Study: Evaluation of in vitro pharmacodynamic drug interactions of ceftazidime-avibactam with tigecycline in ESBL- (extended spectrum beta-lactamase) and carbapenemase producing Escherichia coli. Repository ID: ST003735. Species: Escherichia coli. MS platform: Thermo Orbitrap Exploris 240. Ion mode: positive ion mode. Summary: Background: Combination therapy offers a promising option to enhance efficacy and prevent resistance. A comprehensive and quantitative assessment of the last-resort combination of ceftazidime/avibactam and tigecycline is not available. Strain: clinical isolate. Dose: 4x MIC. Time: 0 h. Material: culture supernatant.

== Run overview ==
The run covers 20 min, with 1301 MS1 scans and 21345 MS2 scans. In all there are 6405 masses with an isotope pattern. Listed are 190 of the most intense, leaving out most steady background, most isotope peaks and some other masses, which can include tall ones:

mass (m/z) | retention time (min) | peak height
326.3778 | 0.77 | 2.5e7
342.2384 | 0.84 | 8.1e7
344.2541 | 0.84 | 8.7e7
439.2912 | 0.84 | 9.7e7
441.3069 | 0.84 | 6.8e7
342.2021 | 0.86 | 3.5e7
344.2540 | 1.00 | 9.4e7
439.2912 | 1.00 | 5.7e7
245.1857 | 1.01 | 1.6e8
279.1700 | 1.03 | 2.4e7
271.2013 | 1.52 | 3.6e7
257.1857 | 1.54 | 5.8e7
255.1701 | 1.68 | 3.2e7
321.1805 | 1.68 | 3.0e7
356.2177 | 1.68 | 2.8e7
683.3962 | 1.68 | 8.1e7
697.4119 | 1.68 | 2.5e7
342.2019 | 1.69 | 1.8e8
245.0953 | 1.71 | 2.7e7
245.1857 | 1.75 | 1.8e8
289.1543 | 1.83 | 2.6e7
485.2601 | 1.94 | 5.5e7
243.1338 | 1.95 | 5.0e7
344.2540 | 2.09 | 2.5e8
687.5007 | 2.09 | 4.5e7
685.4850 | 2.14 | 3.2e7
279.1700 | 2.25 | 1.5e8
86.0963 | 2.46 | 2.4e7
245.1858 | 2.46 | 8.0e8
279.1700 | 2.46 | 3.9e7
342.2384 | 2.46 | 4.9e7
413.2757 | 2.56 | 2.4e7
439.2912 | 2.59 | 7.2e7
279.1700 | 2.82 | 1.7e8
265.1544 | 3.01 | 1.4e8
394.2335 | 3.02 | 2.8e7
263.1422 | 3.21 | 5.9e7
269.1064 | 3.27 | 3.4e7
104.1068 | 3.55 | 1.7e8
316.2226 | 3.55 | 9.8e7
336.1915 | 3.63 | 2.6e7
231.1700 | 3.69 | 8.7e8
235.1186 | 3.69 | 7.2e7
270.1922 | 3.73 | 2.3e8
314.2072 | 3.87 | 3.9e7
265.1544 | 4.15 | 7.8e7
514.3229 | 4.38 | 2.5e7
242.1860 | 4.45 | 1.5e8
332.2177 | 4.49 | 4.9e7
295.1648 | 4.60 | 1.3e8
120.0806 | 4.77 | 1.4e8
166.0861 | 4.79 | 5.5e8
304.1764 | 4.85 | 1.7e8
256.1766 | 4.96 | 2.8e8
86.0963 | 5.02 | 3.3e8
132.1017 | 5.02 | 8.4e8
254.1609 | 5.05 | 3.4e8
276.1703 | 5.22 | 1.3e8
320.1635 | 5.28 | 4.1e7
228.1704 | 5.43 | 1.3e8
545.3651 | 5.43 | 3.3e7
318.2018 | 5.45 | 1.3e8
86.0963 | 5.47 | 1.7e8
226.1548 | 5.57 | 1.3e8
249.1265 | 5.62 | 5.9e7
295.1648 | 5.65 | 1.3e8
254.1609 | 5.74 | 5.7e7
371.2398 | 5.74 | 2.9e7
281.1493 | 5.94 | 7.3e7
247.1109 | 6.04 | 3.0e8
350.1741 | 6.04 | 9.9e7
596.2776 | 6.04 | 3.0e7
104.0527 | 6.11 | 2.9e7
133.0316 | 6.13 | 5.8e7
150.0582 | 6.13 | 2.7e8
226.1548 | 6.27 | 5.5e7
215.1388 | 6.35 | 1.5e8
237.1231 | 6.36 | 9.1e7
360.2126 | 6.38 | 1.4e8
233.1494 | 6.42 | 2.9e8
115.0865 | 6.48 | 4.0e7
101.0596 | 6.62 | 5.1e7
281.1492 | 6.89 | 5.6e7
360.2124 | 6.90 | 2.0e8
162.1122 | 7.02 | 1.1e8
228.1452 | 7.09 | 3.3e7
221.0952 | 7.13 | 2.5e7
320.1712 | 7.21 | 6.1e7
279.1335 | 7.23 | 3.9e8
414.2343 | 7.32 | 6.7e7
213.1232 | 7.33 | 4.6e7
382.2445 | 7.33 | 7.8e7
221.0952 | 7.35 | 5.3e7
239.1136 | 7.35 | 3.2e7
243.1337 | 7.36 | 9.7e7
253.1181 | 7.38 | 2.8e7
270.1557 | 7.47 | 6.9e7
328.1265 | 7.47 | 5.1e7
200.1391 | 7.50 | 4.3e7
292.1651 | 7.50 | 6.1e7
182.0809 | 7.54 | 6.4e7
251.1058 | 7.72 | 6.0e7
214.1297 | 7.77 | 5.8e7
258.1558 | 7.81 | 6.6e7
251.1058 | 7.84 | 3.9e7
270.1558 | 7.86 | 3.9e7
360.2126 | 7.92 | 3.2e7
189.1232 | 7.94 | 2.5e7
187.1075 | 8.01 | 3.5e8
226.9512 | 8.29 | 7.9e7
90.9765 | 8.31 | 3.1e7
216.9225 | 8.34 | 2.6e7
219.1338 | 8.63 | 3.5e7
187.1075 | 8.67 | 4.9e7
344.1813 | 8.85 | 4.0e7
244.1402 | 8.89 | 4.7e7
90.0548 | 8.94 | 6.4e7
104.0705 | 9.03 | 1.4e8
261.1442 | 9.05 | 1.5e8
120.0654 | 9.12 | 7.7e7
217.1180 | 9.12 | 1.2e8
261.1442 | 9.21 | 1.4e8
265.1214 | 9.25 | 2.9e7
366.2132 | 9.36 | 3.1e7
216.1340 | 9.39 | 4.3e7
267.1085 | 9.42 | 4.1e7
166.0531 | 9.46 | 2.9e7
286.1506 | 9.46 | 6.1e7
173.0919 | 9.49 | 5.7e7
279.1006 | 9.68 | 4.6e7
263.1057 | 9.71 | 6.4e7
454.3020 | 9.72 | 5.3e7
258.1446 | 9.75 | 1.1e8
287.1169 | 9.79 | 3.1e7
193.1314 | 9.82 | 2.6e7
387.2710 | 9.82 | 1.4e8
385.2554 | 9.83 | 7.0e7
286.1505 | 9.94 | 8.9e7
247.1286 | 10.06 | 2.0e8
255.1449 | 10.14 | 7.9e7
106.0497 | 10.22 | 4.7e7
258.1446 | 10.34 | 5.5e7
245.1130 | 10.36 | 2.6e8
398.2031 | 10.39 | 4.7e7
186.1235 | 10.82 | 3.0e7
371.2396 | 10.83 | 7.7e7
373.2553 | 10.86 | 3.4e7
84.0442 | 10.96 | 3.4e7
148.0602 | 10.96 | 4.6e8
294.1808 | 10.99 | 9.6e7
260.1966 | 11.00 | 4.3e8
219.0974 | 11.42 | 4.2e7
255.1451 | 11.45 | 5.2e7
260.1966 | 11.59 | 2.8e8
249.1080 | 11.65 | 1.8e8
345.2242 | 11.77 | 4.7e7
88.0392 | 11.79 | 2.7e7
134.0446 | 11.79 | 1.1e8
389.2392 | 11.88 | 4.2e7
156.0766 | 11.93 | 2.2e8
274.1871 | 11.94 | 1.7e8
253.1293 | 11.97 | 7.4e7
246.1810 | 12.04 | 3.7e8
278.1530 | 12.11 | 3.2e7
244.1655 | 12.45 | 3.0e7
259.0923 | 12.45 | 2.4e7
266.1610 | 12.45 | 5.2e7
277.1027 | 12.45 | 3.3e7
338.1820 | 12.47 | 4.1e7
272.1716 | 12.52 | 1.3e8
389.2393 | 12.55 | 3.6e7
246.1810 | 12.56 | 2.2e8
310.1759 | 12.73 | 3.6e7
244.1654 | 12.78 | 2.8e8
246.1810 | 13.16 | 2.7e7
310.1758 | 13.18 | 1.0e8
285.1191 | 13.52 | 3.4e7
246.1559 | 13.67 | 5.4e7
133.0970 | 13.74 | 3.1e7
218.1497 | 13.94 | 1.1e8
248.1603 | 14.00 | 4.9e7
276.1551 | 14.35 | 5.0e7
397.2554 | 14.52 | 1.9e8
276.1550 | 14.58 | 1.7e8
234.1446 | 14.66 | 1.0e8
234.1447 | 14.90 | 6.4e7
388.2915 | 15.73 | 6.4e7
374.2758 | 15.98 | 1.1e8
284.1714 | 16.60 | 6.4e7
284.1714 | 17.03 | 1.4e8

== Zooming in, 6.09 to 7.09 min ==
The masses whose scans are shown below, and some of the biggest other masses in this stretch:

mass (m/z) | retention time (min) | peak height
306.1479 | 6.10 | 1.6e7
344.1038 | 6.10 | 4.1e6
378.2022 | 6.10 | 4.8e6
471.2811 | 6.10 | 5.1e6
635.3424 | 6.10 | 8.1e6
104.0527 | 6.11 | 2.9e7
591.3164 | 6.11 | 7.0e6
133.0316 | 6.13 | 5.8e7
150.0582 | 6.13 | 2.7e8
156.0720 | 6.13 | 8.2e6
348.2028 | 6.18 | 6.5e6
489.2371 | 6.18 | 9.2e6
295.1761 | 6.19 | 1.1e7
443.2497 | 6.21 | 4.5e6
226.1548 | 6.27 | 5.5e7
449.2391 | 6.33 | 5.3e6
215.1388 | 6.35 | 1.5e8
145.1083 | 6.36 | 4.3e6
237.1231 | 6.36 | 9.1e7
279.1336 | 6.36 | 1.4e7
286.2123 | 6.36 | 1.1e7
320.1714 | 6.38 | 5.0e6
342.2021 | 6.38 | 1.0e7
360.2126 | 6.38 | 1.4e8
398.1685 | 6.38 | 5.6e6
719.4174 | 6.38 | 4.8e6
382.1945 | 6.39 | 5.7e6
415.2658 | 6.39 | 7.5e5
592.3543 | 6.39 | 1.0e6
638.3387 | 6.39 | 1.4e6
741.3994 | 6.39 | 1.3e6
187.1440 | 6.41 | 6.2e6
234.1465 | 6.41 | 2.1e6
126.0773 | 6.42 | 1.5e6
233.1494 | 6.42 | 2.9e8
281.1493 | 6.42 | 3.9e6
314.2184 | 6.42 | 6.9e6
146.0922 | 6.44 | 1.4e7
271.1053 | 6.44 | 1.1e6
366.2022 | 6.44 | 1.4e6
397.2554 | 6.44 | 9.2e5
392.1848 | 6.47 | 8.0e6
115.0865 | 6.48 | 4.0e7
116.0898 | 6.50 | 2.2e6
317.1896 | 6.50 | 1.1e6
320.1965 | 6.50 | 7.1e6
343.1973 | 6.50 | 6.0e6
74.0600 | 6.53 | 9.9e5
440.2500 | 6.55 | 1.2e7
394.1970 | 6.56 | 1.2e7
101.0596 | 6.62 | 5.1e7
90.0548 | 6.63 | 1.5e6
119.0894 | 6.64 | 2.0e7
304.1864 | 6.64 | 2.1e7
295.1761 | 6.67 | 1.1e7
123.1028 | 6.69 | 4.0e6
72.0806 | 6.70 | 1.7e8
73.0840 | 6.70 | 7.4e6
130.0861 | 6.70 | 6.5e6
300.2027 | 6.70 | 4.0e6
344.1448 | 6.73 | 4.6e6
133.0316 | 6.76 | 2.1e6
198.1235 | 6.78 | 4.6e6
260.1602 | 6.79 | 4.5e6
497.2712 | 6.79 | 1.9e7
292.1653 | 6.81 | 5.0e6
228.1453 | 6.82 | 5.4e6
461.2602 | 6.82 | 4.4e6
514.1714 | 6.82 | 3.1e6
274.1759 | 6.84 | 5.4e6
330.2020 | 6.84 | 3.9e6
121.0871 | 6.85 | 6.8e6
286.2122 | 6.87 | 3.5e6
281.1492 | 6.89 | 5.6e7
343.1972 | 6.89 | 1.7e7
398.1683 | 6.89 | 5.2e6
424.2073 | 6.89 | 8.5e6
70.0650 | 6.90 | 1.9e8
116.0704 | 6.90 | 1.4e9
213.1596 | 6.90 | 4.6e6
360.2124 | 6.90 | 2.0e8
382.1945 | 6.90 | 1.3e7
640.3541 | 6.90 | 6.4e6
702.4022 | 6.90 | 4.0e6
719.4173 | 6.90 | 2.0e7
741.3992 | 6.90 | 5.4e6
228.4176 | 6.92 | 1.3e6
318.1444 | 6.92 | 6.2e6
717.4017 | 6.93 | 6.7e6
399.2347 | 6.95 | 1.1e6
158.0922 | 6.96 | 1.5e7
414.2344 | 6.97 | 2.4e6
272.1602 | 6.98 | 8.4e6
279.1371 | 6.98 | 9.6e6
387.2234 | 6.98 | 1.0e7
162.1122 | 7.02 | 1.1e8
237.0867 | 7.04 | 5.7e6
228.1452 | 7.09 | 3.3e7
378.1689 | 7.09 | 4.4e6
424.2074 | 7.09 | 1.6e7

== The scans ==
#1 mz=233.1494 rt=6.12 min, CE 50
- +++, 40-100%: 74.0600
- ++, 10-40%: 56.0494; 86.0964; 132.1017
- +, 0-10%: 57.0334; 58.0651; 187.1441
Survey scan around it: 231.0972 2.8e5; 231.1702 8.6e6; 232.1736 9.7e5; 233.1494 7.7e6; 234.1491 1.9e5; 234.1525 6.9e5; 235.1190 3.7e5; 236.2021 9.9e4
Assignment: Ion C10H21N2O4+, likely [M+H]+ of C10H20N2O4; structure open. Class: Carboxylic acids and derivatives.
Fragment ions:
- 56.0494 = C3H6N+
- 57.0334 = C3H5O+
- 58.0651 = C3H8N+
- 74.0600 = C3H8NO+
- 86.0964 = C5H12N+
- 132.1017 = C6H14NO2+
- 187.1441 = C9H19N2O2+ loss of CH2O2

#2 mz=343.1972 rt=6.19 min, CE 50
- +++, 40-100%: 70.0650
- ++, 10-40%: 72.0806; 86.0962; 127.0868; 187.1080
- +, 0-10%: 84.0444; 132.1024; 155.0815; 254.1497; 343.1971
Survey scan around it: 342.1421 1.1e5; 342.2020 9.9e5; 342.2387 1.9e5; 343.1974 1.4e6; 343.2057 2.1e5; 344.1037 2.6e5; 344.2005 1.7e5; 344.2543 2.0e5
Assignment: Ion C15H27N4O5+, likely [M+H]+ of C15H26N4O5; structure open. Class: Polypeptides.
Fragment ions:
- 70.0650 = C4H8N+
- 72.0806 = C4H10N+
- 84.0444 = C4H6NO+
- 86.0962 = C5H12N+
- 127.0868 = C6H11N2O+
- 132.1024 = C6H14NO2+
- 155.0815 = C7H11N2O2+
- 187.1080 = C8H15N2O3+
- 254.1497 = C12H20N3O3+ loss of C3H7NO2
- 343.1971 = precursor
Structure candidates for C15H26N4O5 [M+H]+, most likely first:
- CC(NC(=O)C1CCCN1C(=O)CNC(=O)C(N)C(C)C)C(=O)O (in silico) 0.23
- other 0.77

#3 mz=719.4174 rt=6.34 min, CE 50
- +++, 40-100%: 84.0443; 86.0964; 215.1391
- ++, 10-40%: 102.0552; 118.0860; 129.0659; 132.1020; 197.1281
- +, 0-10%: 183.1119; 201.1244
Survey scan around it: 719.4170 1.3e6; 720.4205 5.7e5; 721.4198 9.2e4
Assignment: Ion formula C32H59N6O12+; adduct and structure open.
Fragment ions:
- 84.0443 = C4H6NO+
- 86.0964 = C5H12N+
- 102.0552 = C4H8NO2+
- 118.0860 = C5H12NO2+
- 129.0659 = C5H9N2O2+
- 132.1020 = C6H14NO2+
- 183.1119 = C9H15N2O2+
- 197.1281 = C10H17N2O2+
- 215.1391 = C10H19N2O3+
Structure candidates for C16H29N3O6 [2M+H]+, most likely first:
- Glu-Leu-Val, CC(C)CC(NC(=O)C(N)CCC(=O)O)C(=O)NC(C(=O)O)C(C)C 0.10
- Glu-Ile-Val, CCC(C)C(NC(=O)C(N)CCC(=O)O)C(=O)NC(C(=O)O)C(C)C 0.06
- other 0.84

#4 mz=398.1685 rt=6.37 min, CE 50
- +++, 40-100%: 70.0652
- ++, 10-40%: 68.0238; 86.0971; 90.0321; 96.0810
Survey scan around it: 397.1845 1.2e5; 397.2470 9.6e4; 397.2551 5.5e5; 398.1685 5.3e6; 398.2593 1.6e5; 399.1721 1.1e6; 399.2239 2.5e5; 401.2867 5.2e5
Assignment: [M+K]+ of C16H29N3O6; a weak lead is Glu-Ile-Val, CCC(C)C(NC(=O)C(N)CCC(=O)O)C(=O)NC(C(=O)O)C(C)C or something close to it. Another ion of the same compound would help confirm this.
Fragment ions:
- 70.0652 = C4H8N+
- 86.0971 = C5H12N+
- 96.0810 = C6H10N+

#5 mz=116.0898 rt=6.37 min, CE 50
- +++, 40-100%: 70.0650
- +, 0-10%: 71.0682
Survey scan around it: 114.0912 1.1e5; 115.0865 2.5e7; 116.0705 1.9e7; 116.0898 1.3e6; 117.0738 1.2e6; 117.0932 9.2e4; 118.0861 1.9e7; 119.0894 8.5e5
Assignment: Ion formula C5H11N2O+; adduct and structure open. The selected precursor is its M+1 isotope peak. The spectrum may be mixed.

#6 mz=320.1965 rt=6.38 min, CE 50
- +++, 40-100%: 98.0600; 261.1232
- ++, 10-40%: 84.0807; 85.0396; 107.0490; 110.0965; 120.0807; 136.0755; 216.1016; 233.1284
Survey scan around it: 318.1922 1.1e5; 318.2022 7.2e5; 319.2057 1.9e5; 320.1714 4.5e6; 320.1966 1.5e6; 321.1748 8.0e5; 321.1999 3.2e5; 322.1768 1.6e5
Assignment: Ion C17H26N3O3+, likely [M+H]+ of C17H25N3O3; structure open. A better scan would help confirm this. The spectrum may be mixed.
Fragment ions:
- 84.0807 = C5H10N+
- 85.0396 = C3H5N2O+
- 98.0600 = C5H8NO+
- 107.0490 = C7H7O+
- 110.0965 = C7H12N+
- 120.0807 = C8H10N+
- 136.0755 = C8H10NO+
- 216.1016 = C13H14NO2+
- 233.1284 = C13H17N2O2+ loss of C4H9NO
- 261.1232 = C14H17N2O3+ loss of C3H9N

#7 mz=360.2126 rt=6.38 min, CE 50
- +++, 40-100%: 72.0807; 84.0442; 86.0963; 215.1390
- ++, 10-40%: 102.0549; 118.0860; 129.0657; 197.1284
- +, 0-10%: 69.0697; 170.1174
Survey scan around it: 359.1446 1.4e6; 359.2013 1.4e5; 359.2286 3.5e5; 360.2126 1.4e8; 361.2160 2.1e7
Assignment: Comes out with scan 4, and together they fit one molecule, C16H29N3O6, as [M+K]+ there and [M+H]+ here. [M+H]+ of C16H29N3O6; a weak lead is Glu-Ile-Val, CCC(C)C(NC(=O)C(N)CCC(=O)O)C(=O)NC(C(=O)O)C(C)C or something close to it. Class: Polypeptides.
Fragment ions:
- 69.0697 = C5H9+
- 72.0807 = C4H10N+
- 84.0442 = C4H6NO+
- 86.0963 = C5H12N+
- 102.0549 = C4H8NO2+
- 118.0860 = C5H12NO2+
- 129.0657 = C5H9N2O2+
- 170.1174 = C9H16NO2+
- 197.1284 = C10H17N2O2+
- 215.1390 = C10H19N2O3+
Structure candidates for C16H29N3O6 [M+H]+, most likely first:
- Glu-Ile-Val, CCC(C)C(NC(=O)C(N)CCC(=O)O)C(=O)NC(C(=O)O)C(C)C 0.34
- Glu-Leu-Val, CC(C)CC(NC(=O)C(N)CCC(=O)O)C(=O)NC(C(=O)O)C(C)C 0.09
- other 0.57

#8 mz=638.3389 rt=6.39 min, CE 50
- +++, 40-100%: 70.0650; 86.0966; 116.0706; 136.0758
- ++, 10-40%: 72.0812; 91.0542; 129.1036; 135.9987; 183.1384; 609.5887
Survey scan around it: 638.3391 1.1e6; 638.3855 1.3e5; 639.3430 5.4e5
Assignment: Small ions: 136.0758 C8H10NO+, 116.0706 C5H10NO2+, 91.0542 C7H7+, 86.0966 C5H12N+, 72.0812 C4H10N+, 70.0650 C4H8N+. Commonly read as 136.0758 (tyrosine immonium), 91.0542 (benzyl or tropylium), 86.0966 (leucine or isoleucine immonium), though other structures fit. Tentative formulas, best first: C29H52NO14+ 0.25. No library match.

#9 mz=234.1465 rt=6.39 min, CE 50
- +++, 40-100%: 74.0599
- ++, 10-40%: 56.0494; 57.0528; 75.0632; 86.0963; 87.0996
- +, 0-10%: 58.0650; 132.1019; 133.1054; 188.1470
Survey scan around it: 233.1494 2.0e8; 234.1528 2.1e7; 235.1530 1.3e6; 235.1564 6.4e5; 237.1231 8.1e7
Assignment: Small ions: 132.1019 C6H14NO2+, 86.0963 C5H12N+, 74.0599 C3H8NO+, 58.0650 C3H8N+, 56.0494 C3H6N+. Commonly read as 86.0963 (leucine or isoleucine immonium), though other structures fit. No confident formula. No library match. The spectrum may be mixed.

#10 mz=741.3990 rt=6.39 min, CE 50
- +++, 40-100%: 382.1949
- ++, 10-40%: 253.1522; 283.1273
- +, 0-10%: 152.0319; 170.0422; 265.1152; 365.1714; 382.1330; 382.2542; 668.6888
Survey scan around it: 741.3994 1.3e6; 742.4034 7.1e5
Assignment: Elutes with scan 4, and the two masses fit one molecule, C16H29N3O6, as [M+K]+ there and [2M+Na]+ here. So this ion is probably C32H58N6NaO12+.
Fragment ions:
- 152.0319 = C5H7NNaO3+
- 170.0422 = C5H9NNaO4+
- 253.1522 = C11H22N2NaO3+
- 265.1152 = C11H18N2NaO4+
- 283.1273 = C12H16N6NaO+
- 382.1949 = C16H29N3NaO6+
- 382.2542 = C16H36N3O7+

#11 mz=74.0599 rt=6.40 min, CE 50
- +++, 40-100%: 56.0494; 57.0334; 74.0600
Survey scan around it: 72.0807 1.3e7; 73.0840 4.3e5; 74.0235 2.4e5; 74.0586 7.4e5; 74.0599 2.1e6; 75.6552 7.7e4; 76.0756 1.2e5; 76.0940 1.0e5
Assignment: Ion formula C3H8NO+; adduct and structure open. May be an in-source fragment.
Fragment ions:
- 56.0494 = C3H6N+ loss of H2O
- 57.0334 = C3H5O+ loss of NH3
- 74.0600 = precursor

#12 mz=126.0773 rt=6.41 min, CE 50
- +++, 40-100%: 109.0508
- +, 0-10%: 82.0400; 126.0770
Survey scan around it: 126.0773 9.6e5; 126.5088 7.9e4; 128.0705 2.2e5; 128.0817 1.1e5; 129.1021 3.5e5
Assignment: Ion C4H8N5+, likely [M+H]+ of C4H7N5; structure open. Class: Azoles.
Fragment ions:
- 109.0508 = C4H5N4+ loss of NH3
- 126.0770 = precursor
Structure candidates for C4H7N5 [M+H]+, most likely first:
- 4-amino-1H-imidazole-5-carboximidamide, N=C(N)c1[nH]cnc1N 0.45
- other 0.55

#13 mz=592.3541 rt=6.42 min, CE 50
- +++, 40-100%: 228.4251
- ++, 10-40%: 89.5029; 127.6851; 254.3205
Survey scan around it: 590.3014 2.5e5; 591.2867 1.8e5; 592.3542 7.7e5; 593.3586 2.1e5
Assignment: Best ion formula, uncertain: C26H50N5O10+. Another ion of the same compound would help confirm this. Much of the strong signal is not assigned to this ion.

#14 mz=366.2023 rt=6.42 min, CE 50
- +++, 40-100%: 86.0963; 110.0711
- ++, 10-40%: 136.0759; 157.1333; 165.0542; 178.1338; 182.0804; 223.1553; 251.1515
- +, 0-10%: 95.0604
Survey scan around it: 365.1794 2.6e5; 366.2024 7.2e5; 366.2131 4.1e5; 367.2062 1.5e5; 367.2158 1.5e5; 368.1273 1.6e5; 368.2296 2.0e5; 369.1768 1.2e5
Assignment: Ion C18H28N3O5+, likely [M+H]+ of C18H27N3O5; structure open. Class: Polypeptides.
Fragment ions:
- 86.0963 = C5H12N+
- 95.0604 = C5H7N2+
- 110.0711 = C5H8N3+
- 136.0759 = C8H10NO+
- 157.1333 = C8H17N2O+
- 165.0542 = C9H9O3+
- 178.1338 = C10H16N3+
- 182.0804 = C9H12NO3+
- 251.1515 = C14H21NO3+•
Structure candidates for C18H27N3O5 [M+H]+, most likely first:
- Leu-Ala-Tyr, CC(C)CC(N)C(=O)NC(C)C(=O)NC(Cc1ccc(O)cc1)C(=O)O 0.16
- Ile-Ala-Tyr, CCC(C)C(N)C(=O)NC(C)C(=O)NC(Cc1ccc(O)cc1)C(=O)O 0.10
- other 0.74

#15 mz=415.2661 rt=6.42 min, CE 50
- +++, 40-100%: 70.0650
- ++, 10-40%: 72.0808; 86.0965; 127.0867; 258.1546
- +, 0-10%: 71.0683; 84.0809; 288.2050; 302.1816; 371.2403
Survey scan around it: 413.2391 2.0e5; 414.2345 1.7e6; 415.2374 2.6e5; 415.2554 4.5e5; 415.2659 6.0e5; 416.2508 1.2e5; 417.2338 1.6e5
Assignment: Small ions: 127.0867 C6H11N2O+, 86.0965 C5H12N+, 84.0809 C5H10N+, 72.0808 C4H10N+, 70.0650 C4H8N+. Commonly read as 70.0650 (proline immonium), though other structures fit. Tentative formulas, best first: C18H35N6O5+ 0.09. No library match. The spectrum may be mixed.

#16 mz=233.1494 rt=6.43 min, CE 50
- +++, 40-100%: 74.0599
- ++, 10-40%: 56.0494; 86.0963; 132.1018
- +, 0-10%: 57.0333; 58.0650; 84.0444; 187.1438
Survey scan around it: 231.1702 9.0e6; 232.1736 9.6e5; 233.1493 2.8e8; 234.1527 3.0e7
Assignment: Ion C10H21N2O4+, likely [M+H]+ of C10H20N2O4; structure open.
Fragment ions:
- 56.0494 = C3H6N+
- 58.0650 = C3H8N+
- 74.0599 = C3H8NO+
- 86.0963 = C5H12N+
- 132.1018 = C6H14NO2+
- 187.1438 = C9H19N2O2+ loss of CH2O2

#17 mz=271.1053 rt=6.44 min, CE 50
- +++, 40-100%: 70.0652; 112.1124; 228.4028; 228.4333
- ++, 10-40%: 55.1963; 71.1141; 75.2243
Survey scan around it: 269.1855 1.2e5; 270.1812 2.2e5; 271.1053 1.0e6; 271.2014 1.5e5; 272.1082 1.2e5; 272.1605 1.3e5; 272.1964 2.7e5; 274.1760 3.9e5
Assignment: This mass peaks at the same time as that of scan 1, and together they fit one molecule, C10H20N2O4, as [M+H]+ there and [M+K]+ here. So this ion is probably C10H20KN2O4+.

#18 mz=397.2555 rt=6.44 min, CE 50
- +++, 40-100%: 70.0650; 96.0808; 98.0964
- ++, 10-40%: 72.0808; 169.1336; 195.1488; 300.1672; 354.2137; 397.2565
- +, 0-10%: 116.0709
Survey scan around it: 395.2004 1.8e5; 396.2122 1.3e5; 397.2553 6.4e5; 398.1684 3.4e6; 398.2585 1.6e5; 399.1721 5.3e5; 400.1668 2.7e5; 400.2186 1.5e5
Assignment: Best ion formula, uncertain: C18H33N6O4+.
Fragment ions:
- 70.0650 = C4H8N+
- 72.0808 = C4H10N+
- 96.0808 = C6H10N+
- 98.0964 = C6H12N+
- 116.0709 = C5H10NO2+
- 169.1336 = C9H17N2O+
- 195.1488 = C11H19N2O+
- 300.1672 = C12H22N5O4+ loss of C6H11N
- 354.2137 = C16H28N5O4+ loss of C2H5N
- 397.2565 = precursor

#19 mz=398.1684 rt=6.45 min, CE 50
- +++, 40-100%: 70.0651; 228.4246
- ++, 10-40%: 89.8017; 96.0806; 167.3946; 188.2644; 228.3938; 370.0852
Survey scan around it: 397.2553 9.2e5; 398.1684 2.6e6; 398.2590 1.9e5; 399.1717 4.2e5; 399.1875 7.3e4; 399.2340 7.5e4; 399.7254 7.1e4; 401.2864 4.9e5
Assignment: Ion formula C16H29KN3O6+; adduct and structure open. Another ion of the same compound would help confirm this. Much of the strong signal is not assigned to this ion.

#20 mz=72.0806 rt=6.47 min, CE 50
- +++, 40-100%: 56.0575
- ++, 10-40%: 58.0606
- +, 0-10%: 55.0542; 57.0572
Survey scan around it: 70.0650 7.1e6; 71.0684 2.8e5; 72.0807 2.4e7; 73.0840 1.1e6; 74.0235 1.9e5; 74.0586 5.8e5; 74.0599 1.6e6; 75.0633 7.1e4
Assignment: Best ion formula, uncertain: C4H10N+. A better scan would help confirm this. Much of the strong signal is not assigned to this ion.

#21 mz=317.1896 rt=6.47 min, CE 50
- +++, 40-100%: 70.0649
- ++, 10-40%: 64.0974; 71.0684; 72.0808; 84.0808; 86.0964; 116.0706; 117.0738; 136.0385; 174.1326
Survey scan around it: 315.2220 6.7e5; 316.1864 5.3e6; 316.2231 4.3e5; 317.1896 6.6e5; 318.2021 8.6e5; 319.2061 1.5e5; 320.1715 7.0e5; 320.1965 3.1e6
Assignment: Ion C14H26N3O5+, likely [M+H]+ of C14H25N3O5; structure open. The selected precursor is its M+1 isotope peak.

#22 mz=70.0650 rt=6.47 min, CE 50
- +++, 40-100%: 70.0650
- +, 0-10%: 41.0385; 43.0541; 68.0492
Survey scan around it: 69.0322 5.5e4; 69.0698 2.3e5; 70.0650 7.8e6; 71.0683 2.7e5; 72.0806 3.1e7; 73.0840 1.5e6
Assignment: Ion formula C4H8N+; adduct and structure open.
Fragment ions:
- 41.0385 = C3H5+ loss of CH3N
- 43.0541 = C3H7+ loss of HCN
- 70.0650 = precursor

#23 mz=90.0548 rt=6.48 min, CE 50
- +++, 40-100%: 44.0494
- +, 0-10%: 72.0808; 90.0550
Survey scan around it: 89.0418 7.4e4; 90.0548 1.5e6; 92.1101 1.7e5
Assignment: [M+H]+ of C3H7NO2; best candidate, uncertain: Alanine, CC(N)C(=O)O. Class: Carboxylic acids and derivatives.
Fragment ions:
- 44.0494 = C2H6N+ loss of CH2O2
- 90.0550 = precursor
Structure candidates for C3H7NO2 [M+H]+, most likely first:
- Alanine, CC(N)C(=O)O 0.51
- Sarcosine, CNCC(=O)O 0.13
- other 0.36

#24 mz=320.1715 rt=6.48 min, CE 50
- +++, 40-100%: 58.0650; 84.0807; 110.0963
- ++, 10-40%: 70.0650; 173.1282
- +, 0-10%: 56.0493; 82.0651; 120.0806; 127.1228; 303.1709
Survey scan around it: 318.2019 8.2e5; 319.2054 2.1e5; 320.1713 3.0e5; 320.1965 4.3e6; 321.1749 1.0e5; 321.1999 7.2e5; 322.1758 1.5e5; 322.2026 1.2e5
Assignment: Ion C15H22N5O3+, likely [M+H]+ of C15H21N5O3; structure open. A better scan would help confirm this. The spectrum may be mixed.
Fragment ions:
- 56.0493 = C3H6N+
- 58.0650 = C3H8N+
- 70.0650 = C4H8N+
- 82.0651 = C5H8N+
- 84.0807 = C5H10N+
- 110.0963 = C7H12N+
- 120.0806 = C8H10N+
- 127.1228 = C7H15N2+
- 173.1282 = C8H17N2O2+
Structure candidates for C15H21N5O3 [M+H]+, most likely first:
- N=C(N)NCCCC1NC(=O)C(Cc2ccc(O)cc2)NC1=O 0.39
- other 0.61

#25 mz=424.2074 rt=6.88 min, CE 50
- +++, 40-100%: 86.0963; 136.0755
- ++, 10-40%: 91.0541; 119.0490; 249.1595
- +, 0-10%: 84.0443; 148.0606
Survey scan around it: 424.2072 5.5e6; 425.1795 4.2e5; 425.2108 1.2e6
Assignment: [M+H]+ of C20H29N3O7; a weak lead is Tyr-Ile-Glu, CCC(C)C(NC(=O)C(N)Cc1ccc(O)cc1)C(=O)NC(CCC(=O)O)C(=O)O or something close to it. Class: Polypeptides.
Fragment ions:
- 84.0443 = C4H6NO+
- 86.0963 = C5H12N+
- 91.0541 = C7H7+
- 119.0490 = C8H7O+
- 136.0755 = C8H10NO+
- 148.0606 = C5H10NO4+
- 249.1595 = C14H21N2O2+

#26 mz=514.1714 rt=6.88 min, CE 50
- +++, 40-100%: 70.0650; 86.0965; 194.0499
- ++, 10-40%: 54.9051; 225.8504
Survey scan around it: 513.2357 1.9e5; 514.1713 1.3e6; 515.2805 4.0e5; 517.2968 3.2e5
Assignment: Small ions: 86.0965 C5H12N+, 70.0650 C4H8N+. Commonly read as 86.0965 (leucine or isoleucine immonium), 70.0650 (proline immonium), though other structures fit. No confident formula. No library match.

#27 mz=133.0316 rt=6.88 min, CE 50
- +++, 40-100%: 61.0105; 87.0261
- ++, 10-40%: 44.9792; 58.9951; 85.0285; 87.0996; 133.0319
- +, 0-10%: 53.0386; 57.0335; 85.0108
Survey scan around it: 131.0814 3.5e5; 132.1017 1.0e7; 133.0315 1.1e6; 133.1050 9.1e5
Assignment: Ion C5H9O2S+, likely [M+H]+ of C5H8O2S; structure open.
Fragment ions:
- 44.9792 = CHS+ loss of C4H8O2
- 53.0386 = C4H5+ loss of CH4O2S
- 57.0335 = C3H5O+ loss of C2H4OS
- 58.9951 = C2H3S+ loss of C3H6O2
- 61.0105 = C2H5S+ loss of C3H4O2
- 85.0108 = C4H5S+ loss of CH4O2
- 85.0285 = C4H5O2+ loss of CH4S
- 87.0261 = C4H7S+ loss of CH2O2
- 133.0319 = precursor
Structure candidates for C5H8O2S [M+H]+, most likely first:
- 3-methylsulfanyloxolan-2-one, CSC1CCOC1=O 0.19
- other 0.81

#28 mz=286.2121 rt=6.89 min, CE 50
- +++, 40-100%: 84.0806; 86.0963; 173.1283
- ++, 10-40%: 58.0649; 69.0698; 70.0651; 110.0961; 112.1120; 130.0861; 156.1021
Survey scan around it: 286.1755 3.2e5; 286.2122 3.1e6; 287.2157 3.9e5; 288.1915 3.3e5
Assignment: Best ion formula, uncertain: C14H28N3O3+. Class: Carboxylic acids and derivatives.
Fragment ions:
- 58.0649 = C3H8N+
- 69.0698 = C5H9+
- 70.0651 = C4H8N+
- 84.0806 = C5H10N+
- 86.0963 = C5H12N+
- 110.0961 = C7H12N+
- 112.1120 = C7H14N+
- 130.0861 = C6H12NO2+
- 156.1021 = C8H14NO2+
- 173.1283 = C8H17N2O2+

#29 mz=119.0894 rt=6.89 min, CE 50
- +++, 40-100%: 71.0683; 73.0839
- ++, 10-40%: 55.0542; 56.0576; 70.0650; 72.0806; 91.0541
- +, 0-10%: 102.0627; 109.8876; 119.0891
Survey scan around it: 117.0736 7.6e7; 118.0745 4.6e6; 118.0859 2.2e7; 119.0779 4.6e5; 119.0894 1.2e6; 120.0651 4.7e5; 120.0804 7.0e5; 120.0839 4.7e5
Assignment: Ion formula C5H12NO2+; adduct and structure open. The selected precursor is its M+1 isotope peak.

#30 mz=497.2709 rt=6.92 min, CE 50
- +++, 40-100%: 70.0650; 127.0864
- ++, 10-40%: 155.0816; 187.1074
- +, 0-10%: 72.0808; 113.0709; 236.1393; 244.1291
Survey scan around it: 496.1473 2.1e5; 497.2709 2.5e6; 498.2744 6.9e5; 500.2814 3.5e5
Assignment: [M+H]+ of C22H36N6O7; a weak lead is CC(NC(=O)C1CCCN1C(=O)CNC(=O)C(NC(=O)C1CCCN1C(=O)CN)C(C)C)C(=O)O or something close to it. Class: Polypeptides.
Fragment ions:
- 70.0650 = C4H8N+
- 72.0808 = C4H10N+
- 127.0864 = C6H11N2O+
- 155.0816 = C7H11N2O2+
- 187.1074 = C8H15N2O3+
- 244.1291 = C10H18N3O4+

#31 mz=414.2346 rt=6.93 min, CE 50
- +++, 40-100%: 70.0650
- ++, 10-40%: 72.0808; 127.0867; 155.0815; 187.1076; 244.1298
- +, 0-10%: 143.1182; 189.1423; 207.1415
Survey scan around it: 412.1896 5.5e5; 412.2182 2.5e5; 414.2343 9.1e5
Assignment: [M+H]+ of C18H31N5O6; a weak lead is CC(N)C(=O)NC(C(=O)NCC(=O)N1CCCC1C(=O)NC(C)C(=O)O)C(C)C or something close to it. Class: Polypeptides.
Fragment ions:
- 70.0650 = C4H8N+
- 72.0808 = C4H10N+
- 127.0867 = C6H11N2O+
- 143.1182 = C7H15N2O+
- 155.0815 = C7H11N2O2+
- 187.1076 = C8H15N2O3+
- 244.1298 = C10H18N3O4+
Structure candidates for C18H31N5O6 [M+H]+, most likely first:
- CC(N)C(=O)NC(C(=O)NCC(=O)N1CCCC1C(=O)NC(C)C(=O)O)C(C)C 0.39
- CC(NC(=O)C1CCCN1C(=O)CNC(=O)C(C)NC(=O)C(N)C(C)C)C(=O)O (in silico) 0.03
- other 0.58

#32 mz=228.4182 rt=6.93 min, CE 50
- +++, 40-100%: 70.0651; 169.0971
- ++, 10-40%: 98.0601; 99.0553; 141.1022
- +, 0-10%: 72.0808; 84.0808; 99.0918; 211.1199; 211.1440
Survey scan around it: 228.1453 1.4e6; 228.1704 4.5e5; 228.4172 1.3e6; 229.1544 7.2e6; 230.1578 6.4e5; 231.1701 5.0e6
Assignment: No confident formula. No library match. The spectrum may be mixed.

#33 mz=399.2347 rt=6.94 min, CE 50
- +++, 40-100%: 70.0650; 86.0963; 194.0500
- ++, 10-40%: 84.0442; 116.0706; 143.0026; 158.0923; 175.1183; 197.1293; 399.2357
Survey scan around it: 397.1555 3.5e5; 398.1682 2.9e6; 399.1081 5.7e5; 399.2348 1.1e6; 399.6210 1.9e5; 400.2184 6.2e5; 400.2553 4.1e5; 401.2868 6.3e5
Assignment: Ion C17H31N6O5+, likely [M+H]+ of C17H30N6O5; structure open.
Fragment ions:
- 70.0650 = C4H8N+
- 84.0442 = C4H6NO+
- 86.0963 = C5H12N+
- 116.0706 = C5H10NO2+
- 158.0923 = C6H12N3O2+
- 175.1183 = C6H15N4O2+
- 197.1293 = C10H17N2O2+
- 399.2357 = precursor
Structure candidates for C17H30N6O5 [M+H]+, most likely first:
- CC(C)CC(NC(=O)C1CCC(=O)N1)C(=O)NC(CCCN=C(N)N)C(=O)O 0.23
- Pyroglutamylisoleucylarginine, CCC(C)C(NC(=O)C1CCC(=O)N1)C(=O)NC(CCCN=C(N)N)C(=O)O 0.06
- other 0.71

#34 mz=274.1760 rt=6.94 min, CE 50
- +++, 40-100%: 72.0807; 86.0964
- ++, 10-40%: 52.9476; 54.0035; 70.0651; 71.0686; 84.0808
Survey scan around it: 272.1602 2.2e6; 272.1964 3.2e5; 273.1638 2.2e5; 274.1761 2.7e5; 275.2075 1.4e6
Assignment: Ion C12H24N3O4+, likely [M+H]+ of C12H23N3O4; structure open.
Fragment ions:
- 70.0651 = C4H8N+
- 72.0807 = C4H10N+
- 84.0808 = C5H10N+
- 86.0964 = C5H12N+

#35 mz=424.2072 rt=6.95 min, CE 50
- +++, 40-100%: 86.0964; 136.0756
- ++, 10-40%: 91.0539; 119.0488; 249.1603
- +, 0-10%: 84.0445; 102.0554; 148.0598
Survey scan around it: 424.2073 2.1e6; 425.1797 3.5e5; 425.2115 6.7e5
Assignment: [M+H]+ of C20H29N3O7; a weak lead is Tyr-Ile-Glu, CCC(C)C(NC(=O)C(N)Cc1ccc(O)cc1)C(=O)NC(CCC(=O)O)C(=O)O or something close to it. Class: Polypeptides.
Fragment ions:
- 84.0445 = C4H6NO+
- 86.0964 = C5H12N+
- 91.0539 = C7H7+
- 102.0554 = C4H8NO2+
- 119.0488 = C8H7O+
- 136.0756 = C8H10NO+
- 148.0598 = C5H10NO4+
- 249.1603 = C14H21N2O2+

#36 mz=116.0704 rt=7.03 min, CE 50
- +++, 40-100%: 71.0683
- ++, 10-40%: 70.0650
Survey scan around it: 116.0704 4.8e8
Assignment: Ion formula C5H10NO2+; adduct and structure open. Much of the strong signal is not assigned to this ion.

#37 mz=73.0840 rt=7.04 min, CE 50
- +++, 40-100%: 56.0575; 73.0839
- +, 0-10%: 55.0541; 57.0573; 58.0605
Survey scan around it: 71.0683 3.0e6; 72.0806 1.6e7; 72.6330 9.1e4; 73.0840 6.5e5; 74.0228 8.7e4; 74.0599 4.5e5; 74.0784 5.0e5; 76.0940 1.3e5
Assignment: Ion formula C4H10N+; adduct and structure open. The selected precursor is its M+1 isotope peak.

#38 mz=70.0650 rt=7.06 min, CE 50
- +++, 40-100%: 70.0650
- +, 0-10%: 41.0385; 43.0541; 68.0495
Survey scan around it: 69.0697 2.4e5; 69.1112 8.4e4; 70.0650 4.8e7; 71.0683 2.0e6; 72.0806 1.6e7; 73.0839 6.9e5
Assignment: Comes out with scan 36, which has this ion among its fragments, so it may be a piece broken off in the ion source. Without that clue: Ion formula C4H8N+; adduct and structure open.
Fragment ions:
- 41.0385 = C3H5+ loss of CH3N
- 43.0541 = C3H7+ loss of HCN
- 70.0650 = precursor

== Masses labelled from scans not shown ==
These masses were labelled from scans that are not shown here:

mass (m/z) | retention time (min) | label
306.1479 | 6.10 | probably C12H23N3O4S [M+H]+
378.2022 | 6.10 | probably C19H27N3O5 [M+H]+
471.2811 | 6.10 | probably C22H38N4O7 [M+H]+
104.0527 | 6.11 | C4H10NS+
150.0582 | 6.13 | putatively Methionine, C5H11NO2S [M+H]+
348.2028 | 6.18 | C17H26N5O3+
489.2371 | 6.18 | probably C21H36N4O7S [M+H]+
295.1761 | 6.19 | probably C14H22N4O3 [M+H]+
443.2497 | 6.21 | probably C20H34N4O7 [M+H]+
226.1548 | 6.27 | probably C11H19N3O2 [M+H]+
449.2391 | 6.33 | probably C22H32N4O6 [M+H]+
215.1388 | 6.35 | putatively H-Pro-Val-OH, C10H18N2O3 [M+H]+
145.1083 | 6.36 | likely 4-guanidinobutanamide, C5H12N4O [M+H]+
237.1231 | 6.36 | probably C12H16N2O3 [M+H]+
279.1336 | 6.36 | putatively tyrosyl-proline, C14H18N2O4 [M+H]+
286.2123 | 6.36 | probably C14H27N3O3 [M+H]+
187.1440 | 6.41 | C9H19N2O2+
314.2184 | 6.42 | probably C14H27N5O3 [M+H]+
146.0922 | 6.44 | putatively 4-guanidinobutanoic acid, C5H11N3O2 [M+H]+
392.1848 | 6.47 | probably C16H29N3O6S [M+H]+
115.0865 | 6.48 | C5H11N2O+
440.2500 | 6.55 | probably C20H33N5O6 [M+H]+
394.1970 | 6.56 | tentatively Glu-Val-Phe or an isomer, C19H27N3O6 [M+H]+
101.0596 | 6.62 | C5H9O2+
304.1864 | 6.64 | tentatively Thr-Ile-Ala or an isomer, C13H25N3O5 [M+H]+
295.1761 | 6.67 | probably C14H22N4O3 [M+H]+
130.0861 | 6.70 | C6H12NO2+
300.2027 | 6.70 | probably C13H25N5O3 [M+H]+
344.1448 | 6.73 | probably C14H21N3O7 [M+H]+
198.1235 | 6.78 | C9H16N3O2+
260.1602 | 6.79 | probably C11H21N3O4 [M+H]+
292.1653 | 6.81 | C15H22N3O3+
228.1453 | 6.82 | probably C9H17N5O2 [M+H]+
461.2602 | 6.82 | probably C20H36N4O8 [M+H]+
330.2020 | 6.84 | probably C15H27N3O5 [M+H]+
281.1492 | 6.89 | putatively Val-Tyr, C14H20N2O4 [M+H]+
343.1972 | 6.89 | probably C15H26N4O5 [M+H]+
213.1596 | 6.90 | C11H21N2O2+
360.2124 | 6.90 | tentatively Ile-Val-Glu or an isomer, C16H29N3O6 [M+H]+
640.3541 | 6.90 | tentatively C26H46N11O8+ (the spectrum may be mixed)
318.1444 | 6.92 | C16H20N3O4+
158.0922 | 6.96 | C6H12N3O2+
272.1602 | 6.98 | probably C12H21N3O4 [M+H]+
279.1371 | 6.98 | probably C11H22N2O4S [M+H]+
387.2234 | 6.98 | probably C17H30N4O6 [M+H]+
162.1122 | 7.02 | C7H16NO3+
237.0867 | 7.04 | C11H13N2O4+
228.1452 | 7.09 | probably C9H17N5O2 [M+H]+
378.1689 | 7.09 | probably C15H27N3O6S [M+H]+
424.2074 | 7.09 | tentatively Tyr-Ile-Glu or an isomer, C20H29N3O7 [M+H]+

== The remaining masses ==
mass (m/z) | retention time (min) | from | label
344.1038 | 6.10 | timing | probably [M+K]+ of the molecule that gives 306.1479 (C12H23N3O4S)
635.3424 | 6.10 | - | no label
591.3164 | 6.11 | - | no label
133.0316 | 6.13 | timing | probably [M+H-NH3]+ of the molecule that gives 150.0582 (putatively Methionine)
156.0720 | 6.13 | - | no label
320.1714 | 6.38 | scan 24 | probably C15H21N5O3 [M+H]+ (the spectrum may be mixed)
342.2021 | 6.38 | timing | probably [M+H-H2O]+ of the molecule that gives 360.2126 (tentatively Glu-Ile-Val or an isomer)
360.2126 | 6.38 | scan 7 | tentatively Glu-Ile-Val or an isomer, C16H29N3O6 [M+H]+
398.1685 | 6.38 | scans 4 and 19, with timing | probably [M+K]+ of the molecule that gives 360.2126 (tentatively Glu-Ile-Val or an isomer)
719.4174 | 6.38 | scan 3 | C32H59N6O12+
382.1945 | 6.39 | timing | probably [M+Na]+ of the molecule that gives 360.2126 (tentatively Glu-Ile-Val or an isomer)
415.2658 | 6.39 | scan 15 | no label
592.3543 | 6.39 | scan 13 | tentatively C26H50N5O10+ (the spectrum may be mixed)
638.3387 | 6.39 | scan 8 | no label
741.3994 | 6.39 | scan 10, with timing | probably [2M+Na]+ of the molecule that gives 360.2126 (tentatively Glu-Ile-Val or an isomer)
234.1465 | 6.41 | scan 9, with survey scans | probably an isotope peak of 233.1494
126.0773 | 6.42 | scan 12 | probably C4H7N5 [M+H]+
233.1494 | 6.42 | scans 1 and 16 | probably C10H20N2O4 [M+H]+
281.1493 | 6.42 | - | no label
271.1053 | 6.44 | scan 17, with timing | probably [M+K]+ of the molecule that gives 233.1494 (C10H20N2O4)
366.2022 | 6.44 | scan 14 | probably C18H27N3O5 [M+H]+
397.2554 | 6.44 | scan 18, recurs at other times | tentatively C18H33N6O4+ (perhaps background, or a peak's tail)
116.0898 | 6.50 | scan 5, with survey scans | probably an isotope peak of 115.0865
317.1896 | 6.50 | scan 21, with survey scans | probably an isotope peak of 316.1863
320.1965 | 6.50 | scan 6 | probably C17H25N3O3 [M+H]+ (the spectrum may be mixed)
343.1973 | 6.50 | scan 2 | probably C15H26N4O5 [M+H]+
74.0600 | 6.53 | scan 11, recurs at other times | C3H8NO+ (perhaps background, or a peak's tail)
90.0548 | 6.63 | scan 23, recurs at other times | tentatively Alanine, C3H7NO2 [M+H]+ (perhaps background, or a peak's tail)
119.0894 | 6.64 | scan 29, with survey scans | probably an isotope peak of 118.0860
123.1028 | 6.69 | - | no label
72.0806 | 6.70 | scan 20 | tentatively C4H10N+ (the spectrum may be mixed)
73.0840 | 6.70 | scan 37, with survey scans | probably an isotope peak of 72.0806
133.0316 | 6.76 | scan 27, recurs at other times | probably C5H8O2S [M+H]+ (perhaps background, or a peak's tail)
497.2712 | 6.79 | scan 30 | tentatively CC(NC(=O)C1CCCN1C(=O)CNC(=O)C(NC(=O)C1CCCN1C(=O)CN)C(C)C)C(=O)O or an isomer, C22H36N6O7 [M+H]+
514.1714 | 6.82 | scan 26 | no label
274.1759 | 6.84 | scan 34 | probably C12H23N3O4 [M+H]+
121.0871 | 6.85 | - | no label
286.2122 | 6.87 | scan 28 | tentatively C14H28N3O3+
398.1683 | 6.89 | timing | probably [M+K]+ of the molecule that gives 360.2124 (tentatively Ile-Val-Glu or an isomer)
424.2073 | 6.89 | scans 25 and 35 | tentatively Tyr-Ile-Glu or an isomer, C20H29N3O7 [M+H]+
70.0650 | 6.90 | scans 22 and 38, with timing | C4H8N+, probably an in-source fragment of the molecule that gives 116.0704 (C5H10NO2+)
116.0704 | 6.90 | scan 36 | probably C5H10NO2+ (the spectrum may be mixed)
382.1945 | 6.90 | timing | probably [M+Na]+ of the molecule that gives 360.2124 (tentatively Ile-Val-Glu or an isomer)
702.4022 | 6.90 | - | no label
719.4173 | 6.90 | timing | probably [2M+H]+ of the molecule that gives 360.2124 (tentatively Ile-Val-Glu or an isomer)
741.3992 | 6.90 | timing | probably [2M+Na]+ of the molecule that gives 360.2124 (tentatively Ile-Val-Glu or an isomer)
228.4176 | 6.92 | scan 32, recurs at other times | no label (perhaps background, or a peak's tail)
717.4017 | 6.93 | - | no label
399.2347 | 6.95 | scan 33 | probably C17H30N6O5 [M+H]+
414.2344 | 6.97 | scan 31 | tentatively CC(N)C(=O)NC(C(=O)NCC(=O)N1CCCC1C(=O)NC(C)C(=O)O)C(C)C or an isomer, C18H31N5O6 [M+H]+

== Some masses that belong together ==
- At 6.10 min, 2 masses probably come from one molecule, C12H23N3O4S: 306.1479 [M+H]+ and 344.1038 [M+K]+.
- At 6.13 min, 2 masses probably come from one molecule, putatively Methionine (C5H11NO2S): 150.0582 [M+H]+ and 133.0316 [M+H-NH3]+.
- At 6.38 min, 5 masses probably come from one molecule, tentatively Glu-Ile-Val or an isomer (C16H29N3O6): 360.2126 [M+H]+, 382.1945 [M+Na]+, 398.1685 [M+K]+, 342.2021 [M+H-H2O]+ and 741.3994 [2M+Na]+.
- At 6.42 min, 2 masses probably come from one molecule, C10H20N2O4: 233.1494 [M+H]+ and 271.1053 [M+K]+.
- At 6.90 min, 5 masses probably come from one molecule, tentatively Ile-Val-Glu or an isomer (C16H29N3O6): 360.2124 [M+H]+, 382.1945 [M+Na]+, 398.1683 [M+K]+, 719.4173 [2M+H]+ and 741.3992 [2M+Na]+.